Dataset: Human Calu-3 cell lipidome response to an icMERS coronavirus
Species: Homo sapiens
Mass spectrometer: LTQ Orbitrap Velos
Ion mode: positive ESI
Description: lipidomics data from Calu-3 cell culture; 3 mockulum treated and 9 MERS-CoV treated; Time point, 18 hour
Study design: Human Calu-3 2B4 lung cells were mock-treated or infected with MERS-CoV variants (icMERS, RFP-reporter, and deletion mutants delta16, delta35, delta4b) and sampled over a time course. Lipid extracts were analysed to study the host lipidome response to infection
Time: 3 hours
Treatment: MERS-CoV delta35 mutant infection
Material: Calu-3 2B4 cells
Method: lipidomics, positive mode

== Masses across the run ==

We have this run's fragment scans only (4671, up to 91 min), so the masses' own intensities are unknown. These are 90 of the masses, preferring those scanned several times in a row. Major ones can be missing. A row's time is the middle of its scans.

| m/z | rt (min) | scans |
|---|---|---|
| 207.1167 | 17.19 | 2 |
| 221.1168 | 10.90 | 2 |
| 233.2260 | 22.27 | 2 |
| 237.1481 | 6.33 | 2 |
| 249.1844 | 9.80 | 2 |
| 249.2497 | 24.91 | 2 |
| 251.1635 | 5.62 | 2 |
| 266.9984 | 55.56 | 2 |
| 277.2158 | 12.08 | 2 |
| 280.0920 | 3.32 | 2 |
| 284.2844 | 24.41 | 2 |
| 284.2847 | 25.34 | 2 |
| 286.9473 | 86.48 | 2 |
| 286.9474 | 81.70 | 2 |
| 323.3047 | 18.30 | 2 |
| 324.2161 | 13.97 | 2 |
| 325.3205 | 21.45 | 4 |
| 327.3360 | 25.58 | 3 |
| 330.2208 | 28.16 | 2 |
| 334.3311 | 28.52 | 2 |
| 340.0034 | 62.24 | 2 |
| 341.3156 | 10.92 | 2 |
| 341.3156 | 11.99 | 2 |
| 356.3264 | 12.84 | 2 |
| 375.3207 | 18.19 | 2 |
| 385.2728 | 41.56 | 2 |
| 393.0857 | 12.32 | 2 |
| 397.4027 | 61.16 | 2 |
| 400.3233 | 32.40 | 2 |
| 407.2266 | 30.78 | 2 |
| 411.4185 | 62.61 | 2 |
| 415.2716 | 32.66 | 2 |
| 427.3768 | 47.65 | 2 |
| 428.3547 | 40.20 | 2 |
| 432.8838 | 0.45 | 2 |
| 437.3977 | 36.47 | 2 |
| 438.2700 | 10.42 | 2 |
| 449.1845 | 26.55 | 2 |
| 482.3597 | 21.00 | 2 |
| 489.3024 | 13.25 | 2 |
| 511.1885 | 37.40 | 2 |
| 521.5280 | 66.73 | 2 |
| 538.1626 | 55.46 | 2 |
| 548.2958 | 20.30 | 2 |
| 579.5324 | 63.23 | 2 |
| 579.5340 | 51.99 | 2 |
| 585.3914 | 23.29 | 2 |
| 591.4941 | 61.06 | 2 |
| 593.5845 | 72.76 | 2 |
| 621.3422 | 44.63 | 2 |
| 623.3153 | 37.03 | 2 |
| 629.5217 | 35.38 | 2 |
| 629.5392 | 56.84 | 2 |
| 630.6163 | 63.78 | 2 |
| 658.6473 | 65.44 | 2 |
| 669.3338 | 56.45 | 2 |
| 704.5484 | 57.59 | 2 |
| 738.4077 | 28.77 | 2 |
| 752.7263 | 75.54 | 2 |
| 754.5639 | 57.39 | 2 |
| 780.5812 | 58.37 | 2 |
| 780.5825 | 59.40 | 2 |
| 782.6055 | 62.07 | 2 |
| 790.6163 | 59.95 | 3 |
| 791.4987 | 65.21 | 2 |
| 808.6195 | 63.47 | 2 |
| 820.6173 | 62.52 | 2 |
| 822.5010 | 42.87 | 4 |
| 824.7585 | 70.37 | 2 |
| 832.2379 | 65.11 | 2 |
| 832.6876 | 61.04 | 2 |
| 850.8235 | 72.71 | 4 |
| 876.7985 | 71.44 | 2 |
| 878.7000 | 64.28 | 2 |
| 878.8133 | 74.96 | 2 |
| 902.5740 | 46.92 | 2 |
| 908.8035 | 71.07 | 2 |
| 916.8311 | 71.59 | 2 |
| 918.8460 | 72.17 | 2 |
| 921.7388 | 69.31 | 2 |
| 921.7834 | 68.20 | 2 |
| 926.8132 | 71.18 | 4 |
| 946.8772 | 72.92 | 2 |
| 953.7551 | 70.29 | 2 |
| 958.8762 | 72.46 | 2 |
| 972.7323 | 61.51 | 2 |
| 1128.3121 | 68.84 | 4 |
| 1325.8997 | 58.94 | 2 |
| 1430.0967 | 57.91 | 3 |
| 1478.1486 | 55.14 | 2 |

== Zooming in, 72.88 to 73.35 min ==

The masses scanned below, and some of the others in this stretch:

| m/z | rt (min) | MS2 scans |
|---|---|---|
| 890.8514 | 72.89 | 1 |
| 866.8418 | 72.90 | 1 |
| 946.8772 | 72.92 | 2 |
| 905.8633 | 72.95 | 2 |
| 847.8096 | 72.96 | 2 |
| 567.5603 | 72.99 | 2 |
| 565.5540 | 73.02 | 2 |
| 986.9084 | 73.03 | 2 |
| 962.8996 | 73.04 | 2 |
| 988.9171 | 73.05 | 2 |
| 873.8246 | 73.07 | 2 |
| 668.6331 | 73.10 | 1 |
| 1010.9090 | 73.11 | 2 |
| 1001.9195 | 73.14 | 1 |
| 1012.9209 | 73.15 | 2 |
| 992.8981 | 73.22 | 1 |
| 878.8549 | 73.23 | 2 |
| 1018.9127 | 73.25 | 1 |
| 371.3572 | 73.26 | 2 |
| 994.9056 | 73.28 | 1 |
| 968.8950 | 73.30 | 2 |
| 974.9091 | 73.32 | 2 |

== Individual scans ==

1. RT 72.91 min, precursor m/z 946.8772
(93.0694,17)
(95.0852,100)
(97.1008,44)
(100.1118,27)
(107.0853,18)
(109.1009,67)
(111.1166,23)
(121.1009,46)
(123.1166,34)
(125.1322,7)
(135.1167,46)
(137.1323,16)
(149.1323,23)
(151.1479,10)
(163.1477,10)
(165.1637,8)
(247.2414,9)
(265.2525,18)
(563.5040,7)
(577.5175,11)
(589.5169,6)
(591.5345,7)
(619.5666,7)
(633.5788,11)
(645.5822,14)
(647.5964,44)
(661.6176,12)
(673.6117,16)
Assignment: Composition C60H116NO6+; not identified further. Class: Glycerolipids.
Peak formulas, by exact mass: m/z 93.0694 C7H9+; m/z 95.0852 C7H11+; m/z 97.1008 C7H13+; m/z 107.0853 C8H11+; m/z 109.1009 C8H13+; m/z 111.1166 C8H15+; m/z 121.1009 C9H13+; m/z 123.1166 C9H15+; m/z 125.1322 C9H17+; m/z 135.1167 C10H15+; m/z 137.1323 C10H17+; m/z 149.1323 C11H17+; m/z 151.1479 C11H19+; m/z 163.1477 C12H19+; m/z 165.1637 C12H21+; m/z 247.2414 C18H31+; m/z 265.2525 C18H33O+; m/z 563.5040 C36H67O4+; m/z 577.5175 C37H69O4+; m/z 589.5169 C38H69O4+; m/z 591.5345 C38H71O4+; m/z 619.5666 C40H75O4+; m/z 633.5788 C41H77O4+; m/z 645.5822 C42H77O4+; m/z 647.5964 C42H79O4+; m/z 673.6117 C44H81O4+

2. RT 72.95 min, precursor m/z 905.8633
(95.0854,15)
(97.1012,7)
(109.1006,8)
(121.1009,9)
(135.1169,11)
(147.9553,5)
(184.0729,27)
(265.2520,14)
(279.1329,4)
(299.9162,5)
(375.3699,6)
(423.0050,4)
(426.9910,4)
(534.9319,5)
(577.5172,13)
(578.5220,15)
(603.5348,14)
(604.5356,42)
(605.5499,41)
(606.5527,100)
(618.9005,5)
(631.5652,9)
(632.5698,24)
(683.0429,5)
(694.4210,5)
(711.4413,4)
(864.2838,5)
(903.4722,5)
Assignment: Best ion formula, uncertain: C57H113N2O5+. Another ion of the same compound would help confirm this.

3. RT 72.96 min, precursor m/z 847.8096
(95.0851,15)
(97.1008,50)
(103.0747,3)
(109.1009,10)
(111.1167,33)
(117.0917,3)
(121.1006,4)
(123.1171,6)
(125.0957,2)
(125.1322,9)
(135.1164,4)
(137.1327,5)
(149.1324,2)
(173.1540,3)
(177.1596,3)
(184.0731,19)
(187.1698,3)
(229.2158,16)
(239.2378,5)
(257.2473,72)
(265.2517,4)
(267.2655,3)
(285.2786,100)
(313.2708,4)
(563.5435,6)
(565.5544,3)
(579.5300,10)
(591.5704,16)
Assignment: Best ion formula, uncertain: C55H107O5+.
Peak formulas, by exact mass: m/z 95.0851 C7H11+; m/z 97.1008 C7H13+; m/z 109.1009 C8H13+; m/z 111.1167 C8H15+; m/z 121.1006 C9H13+; m/z 123.1171 C9H15+; m/z 125.1322 C9H17+; m/z 137.1327 C10H17+; m/z 229.2158 C14H29O2+; m/z 257.2473 C16H33O2+; m/z 265.2517 C18H33O+; m/z 285.2786 C18H37O2+; m/z 591.5704 C39H75O3+

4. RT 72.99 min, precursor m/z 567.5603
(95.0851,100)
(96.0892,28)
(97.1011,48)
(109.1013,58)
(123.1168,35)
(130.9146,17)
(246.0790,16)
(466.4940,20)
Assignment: Best ion formula, uncertain: C39H71N2+. A better scan would help confirm this.
Peak formulas, by exact mass: m/z 95.0851 C7H11+; m/z 97.1011 C7H13+; m/z 109.1013 C8H13+; m/z 123.1168 C9H15+

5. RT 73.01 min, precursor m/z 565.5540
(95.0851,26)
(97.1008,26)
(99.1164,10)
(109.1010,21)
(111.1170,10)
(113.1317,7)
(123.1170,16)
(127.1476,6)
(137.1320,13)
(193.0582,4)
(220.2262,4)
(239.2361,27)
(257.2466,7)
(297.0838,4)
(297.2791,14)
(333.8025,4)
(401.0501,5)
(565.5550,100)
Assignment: Formula C37H72O3 ([M+H]+), rings plus double bonds: 2. No structure assigned.
Peak formulas, by exact mass: m/z 95.0851 C7H11+; m/z 97.1008 C7H13+; m/z 99.1164 C7H15+; m/z 109.1010 C8H13+; m/z 111.1170 C8H15+; m/z 113.1317 C8H17+; m/z 123.1170 C9H15+; m/z 127.1476 C9H19+; m/z 137.1320 C10H17+; m/z 239.2361 C16H31O+; m/z 257.2466 C16H33O2+; m/z 297.2791 C19H37O2+; m/z 565.5550 C37H73O3+ (precursor)

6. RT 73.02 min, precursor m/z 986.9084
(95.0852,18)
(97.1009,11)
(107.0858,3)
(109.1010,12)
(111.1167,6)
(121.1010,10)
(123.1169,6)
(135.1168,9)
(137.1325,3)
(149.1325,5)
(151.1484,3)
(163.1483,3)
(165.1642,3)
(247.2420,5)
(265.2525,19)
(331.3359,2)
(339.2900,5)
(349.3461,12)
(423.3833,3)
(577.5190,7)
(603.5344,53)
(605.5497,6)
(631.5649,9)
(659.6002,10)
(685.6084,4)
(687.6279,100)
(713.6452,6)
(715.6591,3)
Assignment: triacylglycerol; TG 60:3; C63H116O6; [M+NH4]+. Only the total of carbons and double bonds is known.
Peak formulas, by exact mass: m/z 95.0852 C7H11+; m/z 97.1009 C7H13+; m/z 109.1010 C8H13+; m/z 111.1167 C8H15+; m/z 121.1010 C9H13+; m/z 123.1169 C9H15+; m/z 135.1168 C10H15+; m/z 149.1325 C11H17+; m/z 247.2420 C18H31+; m/z 265.2525 C18H33O+; m/z 339.2900 C21H39O3+; m/z 349.3461 C24H45O+; m/z 577.5190 C37H69O4+; m/z 603.5344 C39H71O4+; m/z 605.5497 C39H73O4+; m/z 631.5649 C41H75O4+; m/z 687.6279 C45H83O4+; m/z 713.6452 C47H85O4+

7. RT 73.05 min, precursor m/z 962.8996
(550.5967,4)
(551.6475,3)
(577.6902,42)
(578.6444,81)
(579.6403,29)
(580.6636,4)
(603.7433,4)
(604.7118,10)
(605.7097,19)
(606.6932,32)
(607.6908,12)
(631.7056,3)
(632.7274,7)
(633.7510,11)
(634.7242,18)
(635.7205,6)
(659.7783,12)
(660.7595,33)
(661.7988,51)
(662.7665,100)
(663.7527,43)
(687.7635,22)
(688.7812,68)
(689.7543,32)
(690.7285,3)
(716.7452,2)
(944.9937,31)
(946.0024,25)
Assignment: Best ion formula, uncertain: C61H118NO6+. What was isolated is the M+2 isotope of that ion.

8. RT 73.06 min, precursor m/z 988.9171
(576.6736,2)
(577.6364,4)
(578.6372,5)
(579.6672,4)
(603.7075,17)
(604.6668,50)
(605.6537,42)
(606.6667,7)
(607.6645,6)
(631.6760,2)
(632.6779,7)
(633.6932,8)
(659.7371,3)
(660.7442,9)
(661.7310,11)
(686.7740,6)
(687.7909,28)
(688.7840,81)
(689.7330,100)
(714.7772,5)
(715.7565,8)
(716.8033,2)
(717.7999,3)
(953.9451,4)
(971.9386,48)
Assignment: Best ion formula, uncertain: C63H120NO6+. What was isolated is the M+2 isotope of that ion.

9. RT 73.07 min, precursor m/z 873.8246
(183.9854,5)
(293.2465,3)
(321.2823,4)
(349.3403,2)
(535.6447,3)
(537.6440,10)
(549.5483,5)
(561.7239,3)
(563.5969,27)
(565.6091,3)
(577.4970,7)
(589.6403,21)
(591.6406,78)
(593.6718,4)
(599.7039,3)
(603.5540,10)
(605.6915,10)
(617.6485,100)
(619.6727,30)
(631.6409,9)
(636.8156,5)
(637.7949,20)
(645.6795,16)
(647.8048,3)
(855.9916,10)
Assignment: Best ion formula, uncertain: C57H109O5+.

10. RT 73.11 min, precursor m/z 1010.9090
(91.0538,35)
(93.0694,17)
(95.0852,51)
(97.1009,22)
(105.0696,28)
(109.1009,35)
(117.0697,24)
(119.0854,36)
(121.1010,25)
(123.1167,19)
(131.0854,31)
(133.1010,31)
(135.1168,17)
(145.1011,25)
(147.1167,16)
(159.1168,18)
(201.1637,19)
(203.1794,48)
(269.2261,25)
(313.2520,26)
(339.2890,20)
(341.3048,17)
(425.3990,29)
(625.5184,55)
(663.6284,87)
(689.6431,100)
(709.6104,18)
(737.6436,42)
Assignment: triacylglycerol; TG 62:5; C65H116O6; [M+NH4]+. Only the total of carbons and double bonds is known.
Peak formulas, by exact mass: m/z 91.0538 C7H7+; m/z 93.0694 C7H9+; m/z 95.0852 C7H11+; m/z 97.1009 C7H13+; m/z 105.0696 C8H9+; m/z 109.1009 C8H13+; m/z 117.0697 C9H9+; m/z 119.0854 C9H11+; m/z 121.1010 C9H13+; m/z 123.1167 C9H15+; m/z 131.0854 C10H11+; m/z 133.1010 C10H13+; m/z 135.1168 C10H15+; m/z 145.1011 C11H13+; m/z 147.1167 C11H15+; m/z 159.1168 C12H15+; m/z 201.1637 C15H21+; m/z 203.1794 C15H23+; m/z 269.2261 C20H29+; m/z 313.2520 C22H33O+; m/z 339.2890 C21H39O3+; m/z 341.3048 C21H41O3+; m/z 425.3990 C27H53O3+; m/z 625.5184 C41H69O4+; m/z 663.6284 C43H83O4+; m/z 689.6431 C45H85O4+; m/z 709.6104 C47H81O4+; m/z 737.6436 C49H85O4+

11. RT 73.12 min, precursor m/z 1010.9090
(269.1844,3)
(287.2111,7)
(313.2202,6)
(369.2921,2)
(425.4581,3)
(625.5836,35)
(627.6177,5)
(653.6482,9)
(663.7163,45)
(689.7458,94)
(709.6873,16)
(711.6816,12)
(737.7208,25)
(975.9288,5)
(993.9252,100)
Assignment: Best ion formula, uncertain: C65H120NO6+.

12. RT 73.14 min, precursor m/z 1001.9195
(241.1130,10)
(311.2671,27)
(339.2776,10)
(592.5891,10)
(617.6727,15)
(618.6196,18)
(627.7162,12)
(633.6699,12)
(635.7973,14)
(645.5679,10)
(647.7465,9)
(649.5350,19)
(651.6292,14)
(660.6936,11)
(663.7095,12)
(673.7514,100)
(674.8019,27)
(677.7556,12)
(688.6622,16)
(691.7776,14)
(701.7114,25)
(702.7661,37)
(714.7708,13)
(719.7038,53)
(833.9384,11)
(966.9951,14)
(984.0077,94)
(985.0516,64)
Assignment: Best ion formula, uncertain: C63H121N2O6+. Another ion of the same compound would help confirm this.

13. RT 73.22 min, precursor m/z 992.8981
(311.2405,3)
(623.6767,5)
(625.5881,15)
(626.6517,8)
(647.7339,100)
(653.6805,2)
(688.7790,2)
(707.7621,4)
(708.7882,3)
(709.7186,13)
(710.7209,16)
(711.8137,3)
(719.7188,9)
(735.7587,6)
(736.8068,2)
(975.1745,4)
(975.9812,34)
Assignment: Best ion formula, uncertain: C65H118NO5+.

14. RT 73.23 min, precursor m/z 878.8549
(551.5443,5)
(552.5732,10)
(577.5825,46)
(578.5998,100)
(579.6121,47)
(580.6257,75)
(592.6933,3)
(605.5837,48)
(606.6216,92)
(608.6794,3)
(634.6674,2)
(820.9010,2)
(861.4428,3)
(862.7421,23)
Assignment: Best ion formula, uncertain: C56H112NO5+. A better scan would help confirm this.

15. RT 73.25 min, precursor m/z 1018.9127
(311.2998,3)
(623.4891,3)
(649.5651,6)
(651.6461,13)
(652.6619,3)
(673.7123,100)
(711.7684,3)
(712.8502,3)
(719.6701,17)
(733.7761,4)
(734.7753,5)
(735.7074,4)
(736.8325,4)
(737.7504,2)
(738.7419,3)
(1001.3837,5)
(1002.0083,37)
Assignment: Best ion formula, uncertain: C67H120NO5+.

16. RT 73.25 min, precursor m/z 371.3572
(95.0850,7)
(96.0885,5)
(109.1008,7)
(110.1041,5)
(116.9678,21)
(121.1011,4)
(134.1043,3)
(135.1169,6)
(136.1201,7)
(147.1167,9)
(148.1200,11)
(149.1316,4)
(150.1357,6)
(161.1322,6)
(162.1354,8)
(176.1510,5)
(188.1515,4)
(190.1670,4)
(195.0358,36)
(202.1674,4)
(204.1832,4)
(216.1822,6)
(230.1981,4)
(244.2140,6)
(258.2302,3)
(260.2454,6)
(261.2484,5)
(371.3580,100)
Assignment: Small ions: 161.1322 C12H17+, 147.1167 C11H15+, 135.1169 C10H15+, 121.1011 C9H13+, 109.1008 C8H13+, 95.0850 C7H11+.

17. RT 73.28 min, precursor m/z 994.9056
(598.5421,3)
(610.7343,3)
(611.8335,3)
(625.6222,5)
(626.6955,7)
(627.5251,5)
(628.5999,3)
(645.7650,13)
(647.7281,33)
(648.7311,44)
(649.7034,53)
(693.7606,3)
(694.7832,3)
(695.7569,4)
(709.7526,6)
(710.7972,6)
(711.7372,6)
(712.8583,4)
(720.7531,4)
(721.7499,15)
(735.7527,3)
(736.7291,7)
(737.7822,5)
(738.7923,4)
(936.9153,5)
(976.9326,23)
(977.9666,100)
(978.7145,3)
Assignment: Best ion formula, uncertain: C65H118NO5+. What was isolated is the M+2 isotope of that ion.

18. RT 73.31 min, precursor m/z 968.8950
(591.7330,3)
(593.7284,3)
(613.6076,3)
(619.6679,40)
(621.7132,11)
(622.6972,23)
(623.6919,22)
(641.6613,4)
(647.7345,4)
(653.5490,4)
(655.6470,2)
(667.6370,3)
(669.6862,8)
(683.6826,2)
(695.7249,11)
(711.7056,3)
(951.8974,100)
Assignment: Best ion formula, uncertain: C63H118NO5+. A better scan would help confirm this.
Peak formulas, by exact mass: m/z 695.7249 C46H95O3+; m/z 951.8974 C63H117NO4+•

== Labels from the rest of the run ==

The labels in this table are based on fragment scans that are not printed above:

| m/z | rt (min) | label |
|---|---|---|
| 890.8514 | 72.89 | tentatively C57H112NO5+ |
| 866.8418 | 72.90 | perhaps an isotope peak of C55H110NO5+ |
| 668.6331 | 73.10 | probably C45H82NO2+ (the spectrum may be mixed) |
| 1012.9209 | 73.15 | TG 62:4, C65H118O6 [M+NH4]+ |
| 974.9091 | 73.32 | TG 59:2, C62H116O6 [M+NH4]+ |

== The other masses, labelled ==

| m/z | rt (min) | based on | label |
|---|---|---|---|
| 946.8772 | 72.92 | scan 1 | C60H116NO6+ |
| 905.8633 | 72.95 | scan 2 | tentatively C57H113N2O5+ |
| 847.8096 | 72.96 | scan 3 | tentatively C55H107O5+ |
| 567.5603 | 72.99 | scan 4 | tentatively C39H71N2+ |
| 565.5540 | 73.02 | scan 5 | probably C37H72O3 [M+H]+ |
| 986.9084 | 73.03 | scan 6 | TG 60:3, C63H116O6 [M+NH4]+ |
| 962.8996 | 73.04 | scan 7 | perhaps an isotope peak of C61H118NO6+ |
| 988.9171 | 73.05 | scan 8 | perhaps an isotope peak of C63H120NO6+ |
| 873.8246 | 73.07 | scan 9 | tentatively C57H109O5+ |
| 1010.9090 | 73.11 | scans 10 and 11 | TG 62:5, C65H116O6 [M+NH4]+ |
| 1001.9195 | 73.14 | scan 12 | tentatively C63H121N2O6+ |
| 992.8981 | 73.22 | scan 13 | tentatively C65H118NO5+ |
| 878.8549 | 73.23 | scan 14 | tentatively C56H112NO5+ |
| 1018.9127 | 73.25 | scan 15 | tentatively C67H120NO5+ |
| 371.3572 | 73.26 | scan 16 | not assigned |
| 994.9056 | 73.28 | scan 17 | perhaps an isotope peak of C65H118NO5+ |
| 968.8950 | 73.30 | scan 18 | tentatively C63H118NO5+ |